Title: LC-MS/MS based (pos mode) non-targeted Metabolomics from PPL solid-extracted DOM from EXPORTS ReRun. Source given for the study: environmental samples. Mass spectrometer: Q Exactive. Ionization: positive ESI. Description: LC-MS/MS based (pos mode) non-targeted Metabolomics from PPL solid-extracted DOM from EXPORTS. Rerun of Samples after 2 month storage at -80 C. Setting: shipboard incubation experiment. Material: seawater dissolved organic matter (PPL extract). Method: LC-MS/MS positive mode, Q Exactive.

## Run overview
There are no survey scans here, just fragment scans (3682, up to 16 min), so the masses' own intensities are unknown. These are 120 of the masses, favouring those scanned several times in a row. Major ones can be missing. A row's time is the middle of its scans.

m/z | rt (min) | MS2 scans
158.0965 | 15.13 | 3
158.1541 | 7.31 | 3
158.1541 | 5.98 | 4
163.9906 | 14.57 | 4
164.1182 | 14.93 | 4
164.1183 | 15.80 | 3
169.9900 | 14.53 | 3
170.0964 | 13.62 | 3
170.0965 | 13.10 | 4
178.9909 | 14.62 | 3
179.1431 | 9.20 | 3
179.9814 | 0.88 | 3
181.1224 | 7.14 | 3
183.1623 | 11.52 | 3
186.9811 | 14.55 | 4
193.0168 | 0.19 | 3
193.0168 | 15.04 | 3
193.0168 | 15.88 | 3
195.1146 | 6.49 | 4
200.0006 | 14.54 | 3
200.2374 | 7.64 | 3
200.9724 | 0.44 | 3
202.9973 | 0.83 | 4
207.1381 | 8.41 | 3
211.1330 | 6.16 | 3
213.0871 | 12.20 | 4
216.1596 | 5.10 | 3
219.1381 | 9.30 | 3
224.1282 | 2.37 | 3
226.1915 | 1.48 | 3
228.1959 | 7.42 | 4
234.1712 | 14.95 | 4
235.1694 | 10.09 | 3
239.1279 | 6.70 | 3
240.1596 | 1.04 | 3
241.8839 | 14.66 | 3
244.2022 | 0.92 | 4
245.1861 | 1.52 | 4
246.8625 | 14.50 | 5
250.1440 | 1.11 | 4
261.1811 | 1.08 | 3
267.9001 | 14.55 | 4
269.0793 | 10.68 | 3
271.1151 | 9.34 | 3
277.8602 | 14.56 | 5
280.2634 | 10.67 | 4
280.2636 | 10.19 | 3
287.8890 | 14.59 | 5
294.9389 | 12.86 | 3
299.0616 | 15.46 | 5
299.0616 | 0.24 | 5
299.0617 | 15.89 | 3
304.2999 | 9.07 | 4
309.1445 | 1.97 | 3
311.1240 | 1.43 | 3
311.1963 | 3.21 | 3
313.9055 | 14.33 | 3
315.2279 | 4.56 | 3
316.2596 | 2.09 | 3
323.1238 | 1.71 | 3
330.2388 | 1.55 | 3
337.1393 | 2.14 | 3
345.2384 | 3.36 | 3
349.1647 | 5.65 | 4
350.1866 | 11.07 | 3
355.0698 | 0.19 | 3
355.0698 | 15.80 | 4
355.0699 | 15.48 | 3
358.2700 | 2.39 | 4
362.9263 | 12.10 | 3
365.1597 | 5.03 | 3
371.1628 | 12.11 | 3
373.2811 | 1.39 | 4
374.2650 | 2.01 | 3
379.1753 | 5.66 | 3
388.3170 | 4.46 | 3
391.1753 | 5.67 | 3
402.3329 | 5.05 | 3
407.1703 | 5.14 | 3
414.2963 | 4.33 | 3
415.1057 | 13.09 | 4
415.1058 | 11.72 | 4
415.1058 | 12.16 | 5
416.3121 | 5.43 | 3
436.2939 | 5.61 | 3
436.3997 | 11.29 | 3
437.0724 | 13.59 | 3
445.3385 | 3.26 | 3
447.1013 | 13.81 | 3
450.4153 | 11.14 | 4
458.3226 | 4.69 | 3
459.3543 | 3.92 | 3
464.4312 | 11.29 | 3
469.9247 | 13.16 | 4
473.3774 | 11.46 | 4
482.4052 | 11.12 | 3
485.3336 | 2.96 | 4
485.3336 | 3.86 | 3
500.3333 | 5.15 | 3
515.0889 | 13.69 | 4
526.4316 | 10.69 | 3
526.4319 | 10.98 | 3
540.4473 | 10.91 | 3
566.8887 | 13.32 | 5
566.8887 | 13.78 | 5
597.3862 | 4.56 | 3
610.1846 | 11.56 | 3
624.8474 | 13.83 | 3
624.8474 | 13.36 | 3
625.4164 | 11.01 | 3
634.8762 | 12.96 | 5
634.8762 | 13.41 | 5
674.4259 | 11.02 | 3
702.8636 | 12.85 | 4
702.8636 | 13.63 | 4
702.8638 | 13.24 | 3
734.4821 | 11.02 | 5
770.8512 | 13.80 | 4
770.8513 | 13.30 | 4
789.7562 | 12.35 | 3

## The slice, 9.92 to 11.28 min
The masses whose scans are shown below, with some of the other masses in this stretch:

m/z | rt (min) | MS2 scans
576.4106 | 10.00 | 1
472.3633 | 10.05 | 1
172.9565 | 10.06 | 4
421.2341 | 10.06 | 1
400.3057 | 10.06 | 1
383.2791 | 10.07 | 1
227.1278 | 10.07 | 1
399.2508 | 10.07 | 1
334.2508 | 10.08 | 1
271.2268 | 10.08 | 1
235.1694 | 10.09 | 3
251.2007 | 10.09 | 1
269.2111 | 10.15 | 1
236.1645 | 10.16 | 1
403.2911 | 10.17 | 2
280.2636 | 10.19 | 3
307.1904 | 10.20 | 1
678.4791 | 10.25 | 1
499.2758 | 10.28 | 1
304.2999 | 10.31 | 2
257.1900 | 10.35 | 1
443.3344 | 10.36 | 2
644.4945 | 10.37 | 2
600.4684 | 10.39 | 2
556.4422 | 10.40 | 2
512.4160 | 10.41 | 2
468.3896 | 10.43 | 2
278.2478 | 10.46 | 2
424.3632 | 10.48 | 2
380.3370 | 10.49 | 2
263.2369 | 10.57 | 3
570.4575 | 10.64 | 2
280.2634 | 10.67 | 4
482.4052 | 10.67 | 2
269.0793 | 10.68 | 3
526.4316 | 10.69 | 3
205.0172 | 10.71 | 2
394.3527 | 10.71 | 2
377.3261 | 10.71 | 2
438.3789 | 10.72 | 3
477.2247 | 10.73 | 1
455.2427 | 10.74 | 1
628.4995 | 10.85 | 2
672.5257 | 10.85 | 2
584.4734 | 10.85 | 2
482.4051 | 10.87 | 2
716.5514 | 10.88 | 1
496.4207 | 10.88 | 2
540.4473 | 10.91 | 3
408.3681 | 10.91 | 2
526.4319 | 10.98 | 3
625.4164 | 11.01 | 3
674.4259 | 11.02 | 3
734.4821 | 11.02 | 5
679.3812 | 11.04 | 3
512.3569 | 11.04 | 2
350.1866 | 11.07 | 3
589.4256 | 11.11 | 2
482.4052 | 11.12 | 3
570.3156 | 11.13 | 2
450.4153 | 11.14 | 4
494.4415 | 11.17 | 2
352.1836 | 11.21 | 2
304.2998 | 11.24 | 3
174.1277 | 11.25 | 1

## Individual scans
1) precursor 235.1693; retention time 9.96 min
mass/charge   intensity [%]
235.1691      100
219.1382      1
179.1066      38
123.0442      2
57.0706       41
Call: Likely 3,5-Ditert-butyl-4-hydroxybenzaldehyde, CC(C)(C)c1cc(C=O)cc(C(C)(C)C)c1O (C15H22O2, [M+H]+). Confidence 0.88.
Structure candidates for C15H22O2 [M+H]+, most likely first: 3,5-Ditert-butyl-4-hydroxybenzaldehyde, CC(C)(C)c1cc(C=O)cc(C(C)(C)C)c1O 88%; 3,5-Di-tert-butylsalicylaldehyde, CC(C)(C)c1cc(C=O)c(O)c(C(C)(C)C)c1 6%; other 6%
Fragment ions: 57.0706: C4H9+; 123.0442: C7H7O2+; 179.1066: C11H15O2+ (C4H8 lost); 235.1691: C15H23O2+ (precursor)

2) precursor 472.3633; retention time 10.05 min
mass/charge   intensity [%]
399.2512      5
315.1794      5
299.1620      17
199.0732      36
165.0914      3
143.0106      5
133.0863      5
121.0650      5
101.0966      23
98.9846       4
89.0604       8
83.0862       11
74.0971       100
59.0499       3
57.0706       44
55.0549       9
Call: Best ion formula, uncertain: C26H50NO6+. The call may need more than this one scan. Confidence 0.59.
Fragment ions: 55.0549: C4H7+; 57.0706: C4H9+; 74.0971: C4H12N+; 83.0862: C6H11+; 101.0966: C6H13O+; 121.0650: C8H9O+

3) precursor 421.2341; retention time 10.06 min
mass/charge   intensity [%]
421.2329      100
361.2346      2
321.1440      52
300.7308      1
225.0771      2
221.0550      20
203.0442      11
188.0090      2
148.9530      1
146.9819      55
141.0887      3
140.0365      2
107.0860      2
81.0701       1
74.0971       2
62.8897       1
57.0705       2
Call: Likely formula C18H39O7P ([M+Na]+, ion C18H39NaO7P+). Confidence 1.00. Class: Organic phosphoric acids and derivatives.
Structure candidates for C18H39O7P [M+Na]+, most likely first: Tri(butoxyethyl)phosphate, CCCCOCCOP(=O)(OCCOCCCC)OCCOCCCC 17%; other 83%
Fragment ions: 141.0887: C6H14NaO2+; 146.9819: C2H5NaO4P+; 203.0442: C6H13NaO4P+; 221.0550: C6H15NaO5P+; 321.1440: C12H27NaO6P+; 421.2329: C18H39NaO7P+ (precursor)

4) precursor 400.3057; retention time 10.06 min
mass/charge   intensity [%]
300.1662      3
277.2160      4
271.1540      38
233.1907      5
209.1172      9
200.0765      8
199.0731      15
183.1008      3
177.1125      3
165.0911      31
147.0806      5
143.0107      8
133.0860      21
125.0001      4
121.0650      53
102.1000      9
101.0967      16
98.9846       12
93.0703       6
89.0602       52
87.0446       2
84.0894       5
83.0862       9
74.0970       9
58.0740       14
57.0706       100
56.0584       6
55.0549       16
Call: Tentatively Triton X-45(n=4), CC(C)(C)CC(C)(C)c1ccc(OCCOCCOCCOCCO)cc1 or a related isomer (C22H38O5, [M+NH4]+). Confidence 0.51.
Structure candidates for C22H38O5 [M+NH4]+, most likely first: Triton X-45(n=4), CC(C)(C)CC(C)(C)c1ccc(OCCOCCOCCOCCO)cc1 34%; other 66%
Fragment ions: 55.0549: C4H7+; 57.0706: C4H9+; 83.0862: C6H11+; 93.0703: C7H9+; 101.0967: C6H13O+; 121.0650: C8H9O+; 147.0806: C10H11O+; 165.0911: C10H13O2+; 209.1172: C12H17O3+; 271.1540: C14H23O5+

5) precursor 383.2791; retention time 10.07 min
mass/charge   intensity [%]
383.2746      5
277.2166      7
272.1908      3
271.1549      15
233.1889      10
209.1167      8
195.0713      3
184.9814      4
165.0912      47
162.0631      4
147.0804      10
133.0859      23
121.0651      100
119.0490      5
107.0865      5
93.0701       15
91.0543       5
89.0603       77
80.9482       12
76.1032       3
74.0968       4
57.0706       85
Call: Elutes with scan 4, and together they fit one molecule, C22H38O5, as [M+NH4]+ there and [M+H]+ here. Likely Triton X-45(n=4), CC(C)(C)CC(C)(C)c1ccc(OCCOCCOCCOCCO)cc1 (C22H38O5, [M+H]+). Confidence 0.76. Class: Benzene and substituted derivatives.
Structure candidates for C22H38O5 [M+H]+, most likely first: Triton X-45(n=4), CC(C)(C)CC(C)(C)c1ccc(OCCOCCOCCOCCO)cc1 76%; other 24%
Fragment ions: 57.0706: C4H9+; 91.0543: C7H7+; 93.0701: C7H9+; 107.0865: C8H11+; 119.0490: C8H7O+; 121.0651: C8H9O+; 147.0804: C10H11O+; 165.0912: C10H13O2+; 271.1549: C14H23O5+; 277.2166: C18H29O2+

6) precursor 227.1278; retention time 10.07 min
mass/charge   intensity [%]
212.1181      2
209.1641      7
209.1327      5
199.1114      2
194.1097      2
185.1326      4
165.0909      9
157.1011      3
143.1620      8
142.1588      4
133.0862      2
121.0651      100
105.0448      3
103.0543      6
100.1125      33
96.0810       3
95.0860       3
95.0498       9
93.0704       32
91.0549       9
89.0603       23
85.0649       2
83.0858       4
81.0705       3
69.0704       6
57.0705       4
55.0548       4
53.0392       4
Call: [M+H]+ of C12H18O4; best candidate, uncertain: 2-[2-(2-phenoxyethoxy)ethoxy]ethanol, OCCOCCOCCOc1ccccc1. Confidence 0.62. Class: Phenol ethers.
Structure candidates for C12H18O4 [M+H]+, most likely first: 2-[2-(2-phenoxyethoxy)ethoxy]ethanol, OCCOCCOCCOc1ccccc1 62%; other 38%
Fragment ions: 53.0392: C4H5+; 57.0705: C4H9+; 69.0704: C5H9+; 89.0603: C4H9O2+; 91.0549: C7H7+; 93.0704: C7H9+; 95.0498: C6H7O+; 103.0543: C8H7+; 121.0651: C8H9O+; 165.0909: C10H13O2+ (C2H6O2 lost)

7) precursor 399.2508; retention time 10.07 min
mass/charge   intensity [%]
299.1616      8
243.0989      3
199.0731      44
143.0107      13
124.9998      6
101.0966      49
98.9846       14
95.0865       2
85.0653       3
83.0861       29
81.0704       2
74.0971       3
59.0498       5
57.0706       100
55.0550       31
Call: Elutes with scan 3, and together they fit one molecule, C18H39O7P, as [M+Na]+ there and [M+H]+ here. C18H39O7P, seen as [M+H]+. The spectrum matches Tri(butoxyethyl)phosphate, CCCCOCCOP(=O)(OCCOCCCC)OCCOCCCC (MSI level 2). Belongs to Organic phosphoric acids and derivatives.
Fragment ions: 55.0550: C4H7+; 57.0706: C4H9+; 59.0498: C3H7O+; 83.0861: C6H11+; 98.9846: H4O4P+; 101.0966: C6H13O+; 124.9998: C2H6O4P+; 143.0107: C2H8O5P+; 199.0731: C6H16O5P+

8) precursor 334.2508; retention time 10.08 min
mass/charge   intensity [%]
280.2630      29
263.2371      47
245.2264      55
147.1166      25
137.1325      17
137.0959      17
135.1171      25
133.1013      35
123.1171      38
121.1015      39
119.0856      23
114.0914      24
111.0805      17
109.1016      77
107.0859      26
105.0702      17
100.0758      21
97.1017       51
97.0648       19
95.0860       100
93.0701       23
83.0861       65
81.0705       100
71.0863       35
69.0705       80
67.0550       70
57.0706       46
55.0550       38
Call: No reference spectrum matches. No confident formula. Small ions: 137.1325 C10H17+, 135.1171 C10H15+, 133.1013 C10H13+, 123.1171 C9H15+, 121.1015 C9H13+, 119.0856 C9H11+, 114.0914 C6H12NO+, 111.0805 C7H11O+, 109.1016 C8H13+, 107.0859 C8H11+, 105.0702 C8H9+, 100.0758 C5H10NO+, 97.1017 C7H13+, 97.0648 C6H9O+, 95.0860 C7H11+, 93.0701 C7H9+, 83.0861 C6H11+, 81.0705 C6H9+, 69.0705 C5H9+.

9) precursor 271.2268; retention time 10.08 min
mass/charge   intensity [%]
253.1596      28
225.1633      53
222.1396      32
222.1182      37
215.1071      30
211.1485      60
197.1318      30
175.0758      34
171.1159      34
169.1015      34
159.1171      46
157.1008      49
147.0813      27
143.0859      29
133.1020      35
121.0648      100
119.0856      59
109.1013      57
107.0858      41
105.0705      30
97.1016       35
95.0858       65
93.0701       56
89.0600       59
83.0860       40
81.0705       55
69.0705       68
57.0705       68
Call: Best ion formula, uncertain: C16H31O3+. Confidence 0.85.
Fragment ions: 57.0705: C4H9+; 69.0705: C5H9+; 81.0705: C6H9+; 83.0860: C6H11+; 93.0701: C7H9+; 95.0858: C7H11+; 97.1016: C7H13+; 105.0705: C8H9+; 107.0858: C8H11+; 109.1013: C8H13+; 119.0856: C9H11+; 121.0648: C8H9O+; 133.1020: C10H13+

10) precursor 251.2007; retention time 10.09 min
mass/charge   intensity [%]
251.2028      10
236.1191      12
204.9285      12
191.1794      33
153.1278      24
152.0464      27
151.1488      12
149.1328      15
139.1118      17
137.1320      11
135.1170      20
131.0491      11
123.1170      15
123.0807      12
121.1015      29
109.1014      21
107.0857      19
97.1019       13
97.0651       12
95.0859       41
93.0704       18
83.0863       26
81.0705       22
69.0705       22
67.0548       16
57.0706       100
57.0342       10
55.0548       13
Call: Likely formula C16H26O2 ([M+H]+, ion C16H27O2+). Confidence 0.85.
Structure candidates for C16H26O2 [M+H]+, most likely first: Sclareolide, CC1(C)CCCC2(C)C1CCC1(C)OC(=O)CC12 16%; 3E,8Z,11Z-Tetradecatrienyl acetate, CCC=CCC=CCCCC=CCCOC(C)=O 5%; [(2E)-3,7-dimethylnona-2,6-dienyl] (E)-2-methylbut-2-enoate, CC=C(C)C(=O)OCC=C(C)CCC=C(C)CC 5%; other 74%
Fragment ions: 55.0548: C4H7+; 57.0342: C3H5O+; 57.0706: C4H9+; 67.0548: C5H7+; 69.0705: C5H9+; 81.0705: C6H9+; 83.0863: C6H11+; 93.0704: C7H9+; 95.0859: C7H11+; 97.0651: C6H9O+; 97.1019: C7H13+; 107.0857: C8H11+; 109.1014: C8H13+; 121.1015: C9H13+; 123.0807: C8H11O+; 123.1170: C9H15+; 135.1170: C10H15+; 137.1320: C10H17+; 139.1118: C9H15O+; 149.1328: C11H17+; 151.1488: C11H19+; 153.1278: C10H17O+ (C6H10O lost); 191.1794: C14H23+ (C2H4O2 lost); 251.2028: C16H27O2+ (precursor)

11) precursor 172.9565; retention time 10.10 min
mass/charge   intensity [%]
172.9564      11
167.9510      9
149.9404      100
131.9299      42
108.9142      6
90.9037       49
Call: Likely inorganic or metal-containing ion. Confidence 0.80.

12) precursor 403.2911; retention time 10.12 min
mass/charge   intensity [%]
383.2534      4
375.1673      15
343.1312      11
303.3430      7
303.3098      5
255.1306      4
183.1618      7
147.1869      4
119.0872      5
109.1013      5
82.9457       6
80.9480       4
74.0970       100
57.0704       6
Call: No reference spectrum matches. No confident formula. Small ions: 74.0970 C4H12N+, 57.0704 C4H9+.

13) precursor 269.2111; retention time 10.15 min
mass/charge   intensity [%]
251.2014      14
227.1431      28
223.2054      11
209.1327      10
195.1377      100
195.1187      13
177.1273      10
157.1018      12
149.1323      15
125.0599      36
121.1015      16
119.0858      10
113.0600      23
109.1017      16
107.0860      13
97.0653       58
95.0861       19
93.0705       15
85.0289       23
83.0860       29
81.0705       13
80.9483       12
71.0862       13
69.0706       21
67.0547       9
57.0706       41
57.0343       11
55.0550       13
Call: Composition C16H29O3+; not identified further. Confidence 1.00.
Fragment ions: 55.0550: C4H7+; 57.0343: C3H5O+; 57.0706: C4H9+; 67.0547: C5H7+; 69.0706: C5H9+; 71.0862: C5H11+; 81.0705: C6H9+; 83.0860: C6H11+; 85.0289: C4H5O2+; 93.0705: C7H9+; 95.0861: C7H11+; 97.0653: C6H9O+; 107.0860: C8H11+; 109.1017: C8H13+; 113.0600: C6H9O2+; 119.0858: C9H11+; 121.1015: C9H13+; 125.0599: C7H9O2+; 149.1323: C11H17+; 195.1377: C12H19O2+ (C4H10O lost); 251.2014: C16H27O2+ (H2O lost)

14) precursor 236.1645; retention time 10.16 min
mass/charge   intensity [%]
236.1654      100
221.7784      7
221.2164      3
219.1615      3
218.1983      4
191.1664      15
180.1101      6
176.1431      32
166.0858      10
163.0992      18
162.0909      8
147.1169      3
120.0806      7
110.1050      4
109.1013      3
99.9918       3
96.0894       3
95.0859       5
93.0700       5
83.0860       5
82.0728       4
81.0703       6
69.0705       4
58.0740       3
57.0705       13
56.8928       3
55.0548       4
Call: Composition C14H22NO2+; not identified further. Confidence 0.96.
Fragment ions: 55.0548: C4H7+; 57.0705: C4H9+; 69.0705: C5H9+; 81.0703: C6H9+; 83.0860: C6H11+; 93.0700: C7H9+; 95.0859: C7H11+; 109.1013: C8H13+; 120.0806: C8H10N+; 147.1169: C11H15+ (C3H7NO2 lost); 162.0909: C10H12NO+ (C4H10O lost); 163.0992: C10H13NO+•; 176.1431: C12H18N+ (C2H4O2 lost); 219.1615: C14H21NO+•; 236.1654: C14H22NO2+ (precursor)

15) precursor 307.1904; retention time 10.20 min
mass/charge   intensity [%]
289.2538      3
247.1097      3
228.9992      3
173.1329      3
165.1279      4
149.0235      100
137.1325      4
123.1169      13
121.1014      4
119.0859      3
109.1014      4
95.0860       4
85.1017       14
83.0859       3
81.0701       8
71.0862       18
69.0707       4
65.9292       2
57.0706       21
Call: Likely formula C18H26O4 ([M+H]+, ion C18H27O4+). Confidence 0.95. Class: Benzene and substituted derivatives.
Structure candidates for C18H26O4 [M+H]+, most likely first: Monoisodecyl phthalate, CC(C)CCCCCCCOC(=O)c1ccccc1C(=O)O 11%; other 89%
Fragment ions: 57.0706: C4H9+; 71.0862: C5H11+; 81.0701: C6H9+; 85.1017: C6H13+; 95.0860: C7H11+; 109.1014: C8H13+; 121.1014: C9H13+; 123.1169: C9H15+; 137.1325: C10H17+; 149.0235: C8H5O3+

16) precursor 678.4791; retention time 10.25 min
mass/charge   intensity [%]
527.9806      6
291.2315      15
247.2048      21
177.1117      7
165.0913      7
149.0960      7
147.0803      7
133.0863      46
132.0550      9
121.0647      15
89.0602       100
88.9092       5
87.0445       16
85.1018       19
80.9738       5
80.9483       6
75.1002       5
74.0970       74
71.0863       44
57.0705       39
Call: Composition C35H68NO11+; not identified further. Confidence 0.99. Class: Phenol ethers.
Fragment ions: 57.0705: C4H9+; 71.0863: C5H11+; 85.1018: C6H13+; 87.0445: C4H7O2+; 89.0602: C4H9O2+; 121.0647: C8H9O+; 133.0863: C6H13O3+; 147.0803: C10H11O+; 149.0960: C10H13O+; 165.0913: C10H13O2+

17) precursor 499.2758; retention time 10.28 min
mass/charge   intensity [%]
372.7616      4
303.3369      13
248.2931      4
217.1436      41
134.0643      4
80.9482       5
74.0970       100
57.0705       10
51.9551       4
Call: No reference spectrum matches. No confident formula. Small ions: 74.0970 C4H12N+, 57.0705 C4H9+.

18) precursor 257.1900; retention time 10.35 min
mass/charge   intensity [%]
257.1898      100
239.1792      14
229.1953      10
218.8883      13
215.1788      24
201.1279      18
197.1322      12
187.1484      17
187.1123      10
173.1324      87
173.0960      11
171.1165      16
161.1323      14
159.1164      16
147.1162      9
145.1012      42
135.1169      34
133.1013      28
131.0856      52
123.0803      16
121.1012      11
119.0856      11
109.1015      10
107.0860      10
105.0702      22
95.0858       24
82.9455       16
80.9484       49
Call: Composition C18H25O+; not identified further. Confidence 1.00.
Fragment ions: 95.0858: C7H11+; 105.0702: C8H9+; 107.0860: C8H11+; 109.1015: C8H13+; 119.0856: C9H11+; 121.1012: C9H13+; 123.0803: C8H11O+; 131.0856: C10H11+; 133.1013: C10H13+; 135.1169: C10H15+; 145.1012: C11H13+; 159.1164: C12H15+ (C6H10O lost); 161.1323: C12H17+ (C6H8O lost); 171.1165: C13H15+ (C5H10O lost); 173.0960: C12H13O+ (C6H12 lost); 173.1324: C13H17+ (C5H8O lost); 187.1123: C13H15O+ (C5H10 lost); 187.1484: C14H19+ (C4H6O lost); 197.1322: C15H17+ (C3H8O lost); 201.1279: C14H17O+ (C4H8 lost); 229.1953: C17H25+ (CO lost); 239.1792: C18H23+ (H2O lost); 257.1898: C18H25O+ (precursor)

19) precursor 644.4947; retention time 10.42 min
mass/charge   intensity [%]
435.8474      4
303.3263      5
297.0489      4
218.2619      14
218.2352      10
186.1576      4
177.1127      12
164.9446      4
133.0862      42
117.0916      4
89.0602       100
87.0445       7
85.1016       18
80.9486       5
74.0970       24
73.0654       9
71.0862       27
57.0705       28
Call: Composition C32H70NO11+; not identified further. Confidence 0.99. Class: Organooxygen compounds.
Fragment ions: 57.0705: C4H9+; 71.0862: C5H11+; 73.0654: C4H9O+; 85.1016: C6H13+; 87.0445: C4H7O2+; 89.0602: C4H9O2+; 117.0916: C6H13O2+; 133.0862: C6H13O3+; 177.1127: C8H17O4+

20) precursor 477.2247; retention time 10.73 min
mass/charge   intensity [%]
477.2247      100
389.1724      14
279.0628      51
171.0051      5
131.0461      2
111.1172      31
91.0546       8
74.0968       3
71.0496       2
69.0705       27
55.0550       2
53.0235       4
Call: Tentatively CC(C)C(=O)OCC(C)(C)C(OC(=O)c1ccccc1C(=O)OCc1ccccc1)C(C)C or a related isomer (C27H34O6, [M+Na]+). Confidence 0.52. Class: Benzene and substituted derivatives.
Fragment ions: 55.0550: C4H7+; 69.0705: C5H9+; 71.0496: C4H7O+; 91.0546: C7H7+; 111.1172: C8H15+; 279.0628: C15H12NaO4+; 389.1724: C23H26NaO4+ (C4H8O2 lost); 477.2247: C27H34NaO6+ (precursor)

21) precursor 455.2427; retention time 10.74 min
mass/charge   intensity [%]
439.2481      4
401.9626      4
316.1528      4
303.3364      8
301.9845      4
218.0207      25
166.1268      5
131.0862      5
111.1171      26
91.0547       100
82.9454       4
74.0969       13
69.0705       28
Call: Comes out with scan 20, and together they fit one molecule, C27H34O6, as [M+Na]+ there and [M+H]+ here. That would make the ion C27H35O6+.
Structure candidates for C27H34O6 [M+H]+, most likely first: CC(C)C(=O)OCC(C)(C)C(OC(=O)c1ccccc1C(=O)OCc1ccccc1)C(C)C 46%; CCCC(=O)OCC(C)(C)C(OC(=O)c1ccccc1C(=O)OCc1ccccc1)C(C)C 3%; other 51%
Fragment ions: 69.0705: C5H9+; 91.0547: C7H7+; 111.1171: C8H15+; 131.0862: C10H11+; 218.0207: C11H6O5+•

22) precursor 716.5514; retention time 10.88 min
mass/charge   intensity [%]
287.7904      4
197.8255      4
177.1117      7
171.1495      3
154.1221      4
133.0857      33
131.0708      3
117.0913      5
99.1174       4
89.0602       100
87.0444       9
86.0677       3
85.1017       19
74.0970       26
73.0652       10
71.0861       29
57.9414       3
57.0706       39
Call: Composition C36H78NO12+; not identified further. Confidence 0.99. Class: Organooxygen compounds.
Fragment ions: 57.0706: C4H9+; 71.0861: C5H11+; 73.0652: C4H9O+; 85.1017: C6H13+; 87.0444: C4H7O2+; 89.0602: C4H9O2+; 99.1174: C7H15+; 117.0913: C6H13O2+; 133.0857: C6H13O3+

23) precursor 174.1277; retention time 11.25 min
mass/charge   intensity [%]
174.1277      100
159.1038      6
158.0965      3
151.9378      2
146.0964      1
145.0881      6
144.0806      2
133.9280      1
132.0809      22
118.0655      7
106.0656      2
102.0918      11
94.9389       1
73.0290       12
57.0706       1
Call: [M+H]+ of C12H15N; best candidate, uncertain: 2,2,4-Trimethyl-1,2-dihydroquinoline, CC1=CC(C)(C)Nc2ccccc21. This scan alone may not settle the call. Confidence 0.61.
Structure candidates for C12H15N [M+H]+, most likely first: 2,2,4-Trimethyl-1,2-dihydroquinoline, CC1=CC(C)(C)Nc2ccccc21 61%; other 39%
Fragment ions: 57.0706: C4H9+; 106.0656: C7H8N+ (C5H8 lost); 118.0655: C8H8N+ (C4H8 lost); 132.0809: C9H10N+ (C3H6 lost); 144.0806: C10H10N+ (C2H6 lost); 145.0881: C10H11N+•; 146.0964: C10H12N+ (C2H4 lost); 158.0965: C11H12N+ (CH4 lost); 159.1038: C11H13N+•; 174.1277: C12H16N+ (precursor)

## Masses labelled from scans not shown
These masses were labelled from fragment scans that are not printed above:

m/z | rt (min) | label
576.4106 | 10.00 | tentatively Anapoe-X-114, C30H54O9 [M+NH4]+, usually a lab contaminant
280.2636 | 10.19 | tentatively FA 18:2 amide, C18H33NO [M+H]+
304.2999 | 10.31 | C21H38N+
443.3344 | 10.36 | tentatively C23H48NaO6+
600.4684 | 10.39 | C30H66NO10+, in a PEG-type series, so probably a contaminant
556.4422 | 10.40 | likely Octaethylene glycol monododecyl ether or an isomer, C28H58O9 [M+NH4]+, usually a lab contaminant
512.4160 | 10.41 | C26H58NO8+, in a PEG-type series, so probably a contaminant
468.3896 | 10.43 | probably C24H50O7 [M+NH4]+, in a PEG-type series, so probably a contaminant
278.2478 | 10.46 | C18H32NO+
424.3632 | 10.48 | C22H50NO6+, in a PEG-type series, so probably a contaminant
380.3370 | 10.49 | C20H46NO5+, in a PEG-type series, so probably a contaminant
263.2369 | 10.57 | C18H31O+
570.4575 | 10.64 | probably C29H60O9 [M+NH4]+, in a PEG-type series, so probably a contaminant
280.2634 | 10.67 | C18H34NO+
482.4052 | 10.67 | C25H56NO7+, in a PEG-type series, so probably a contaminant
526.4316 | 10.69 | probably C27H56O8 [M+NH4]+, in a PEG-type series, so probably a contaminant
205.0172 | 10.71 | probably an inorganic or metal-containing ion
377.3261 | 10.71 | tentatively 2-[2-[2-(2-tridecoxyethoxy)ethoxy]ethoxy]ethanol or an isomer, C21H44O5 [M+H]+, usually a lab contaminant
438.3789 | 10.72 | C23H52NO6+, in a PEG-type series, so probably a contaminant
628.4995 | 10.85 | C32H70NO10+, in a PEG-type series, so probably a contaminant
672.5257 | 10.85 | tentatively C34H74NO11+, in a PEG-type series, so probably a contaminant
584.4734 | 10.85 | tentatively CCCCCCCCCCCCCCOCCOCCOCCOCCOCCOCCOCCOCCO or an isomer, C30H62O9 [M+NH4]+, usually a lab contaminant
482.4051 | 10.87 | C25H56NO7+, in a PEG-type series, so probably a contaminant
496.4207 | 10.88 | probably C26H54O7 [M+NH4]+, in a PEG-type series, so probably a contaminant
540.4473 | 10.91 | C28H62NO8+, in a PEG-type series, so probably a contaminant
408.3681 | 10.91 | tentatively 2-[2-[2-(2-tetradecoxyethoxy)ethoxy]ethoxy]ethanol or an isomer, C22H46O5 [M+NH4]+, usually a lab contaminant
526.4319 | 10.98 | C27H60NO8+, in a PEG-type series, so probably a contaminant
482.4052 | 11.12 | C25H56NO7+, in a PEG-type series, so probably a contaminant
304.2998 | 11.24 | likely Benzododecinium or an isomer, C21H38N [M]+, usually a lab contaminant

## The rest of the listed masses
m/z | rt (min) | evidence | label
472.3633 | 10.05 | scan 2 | tentatively C26H50NO6+
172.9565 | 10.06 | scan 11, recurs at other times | probably an inorganic or metal-containing ion (perhaps background, or a peak's tail)
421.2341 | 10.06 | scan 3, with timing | probably C18H39O7P [M+Na]+, though it may just be [M+K]+ of the molecule that gives 383.2791 (likely Triton X-45(n=4)), usually a lab contaminant
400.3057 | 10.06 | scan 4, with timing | probably [M+NH4]+ of the molecule that gives 383.2791 (likely Triton X-45(n=4)), usually a lab contaminant
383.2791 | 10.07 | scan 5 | likely Triton X-45(n=4), C22H38O5 [M+H]+, usually a lab contaminant
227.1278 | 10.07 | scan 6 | tentatively 2-[2-(2-phenoxyethoxy)ethoxy]ethanol, C12H18O4 [M+H]+, usually a lab contaminant
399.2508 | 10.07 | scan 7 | putatively Tri(butoxyethyl)phosphate, C18H39O7P [M+H]+, usually a lab contaminant
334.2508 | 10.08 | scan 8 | not assigned
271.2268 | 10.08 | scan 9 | tentatively C16H31O3+
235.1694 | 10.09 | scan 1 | likely 3,5-Ditert-butyl-4-hydroxybenzaldehyde, C15H22O2 [M+H]+, usually a lab contaminant
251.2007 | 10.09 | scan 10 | probably C16H26O2 [M+H]+
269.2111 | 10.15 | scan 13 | C16H29O3+
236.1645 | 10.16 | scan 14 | C14H22NO2+
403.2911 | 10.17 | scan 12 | not assigned
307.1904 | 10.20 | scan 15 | probably C18H26O4 [M+H]+
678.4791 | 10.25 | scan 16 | C35H68NO11+
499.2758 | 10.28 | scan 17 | not assigned
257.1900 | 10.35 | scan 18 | C18H25O+
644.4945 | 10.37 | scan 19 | C32H70NO11+, in a PEG-type series, so probably a contaminant
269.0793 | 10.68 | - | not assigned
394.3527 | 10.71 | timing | probably [M+NH4]+ of the molecule that gives 377.3261 (C21H44O5), usually a lab contaminant
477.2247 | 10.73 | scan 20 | tentatively CC(C)C(=O)OCC(C)(C)C(OC(=O)c1ccccc1C(=O)OCc1ccccc1)C(C)C or an isomer, C27H34O6 [M+Na]+, usually a lab contaminant
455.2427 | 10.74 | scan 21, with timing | probably [M+H]+ of the molecule that gives 477.2247 (C27H34O6), usually a lab contaminant
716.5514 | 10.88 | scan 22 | C36H78NO12+, in a PEG-type series, so probably a contaminant
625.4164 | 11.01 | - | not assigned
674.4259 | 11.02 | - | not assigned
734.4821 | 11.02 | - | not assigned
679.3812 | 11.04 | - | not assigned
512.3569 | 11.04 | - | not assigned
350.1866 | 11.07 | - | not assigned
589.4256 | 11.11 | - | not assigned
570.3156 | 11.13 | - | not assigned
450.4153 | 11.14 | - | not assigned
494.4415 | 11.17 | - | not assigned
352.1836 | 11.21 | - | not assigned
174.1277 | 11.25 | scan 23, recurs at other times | tentatively 2,2,4-Trimethyl-1,2-dihydroquinoline, C12H15N [M+H]+, usually a lab contaminant (perhaps background, or a peak's tail)

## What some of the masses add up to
- At 10.07 min, 2 masses probably come from one molecule, likely Triton X-45(n=4) (C22H38O5), usually a lab contaminant: 383.2791 [M+H]+ and 400.3057 [M+NH4]+.
- At 10.71 min, 2 masses probably come from one molecule, tentatively 2-[2-[2-(2-tridecoxyethoxy)ethoxy]ethoxy]ethanol or an isomer (C21H44O5), usually a lab contaminant: 377.3261 [M+H]+ and 394.3527 [M+NH4]+.
- At 10.73 min, 2 masses probably come from one molecule, tentatively CC(C)C(=O)OCC(C)(C)C(OC(=O)c1ccccc1C(=O)OCc1ccccc1)C(C)C or an isomer (C27H34O6), usually a lab contaminant: 477.2247 [M+Na]+ and 455.2427 [M+H]+.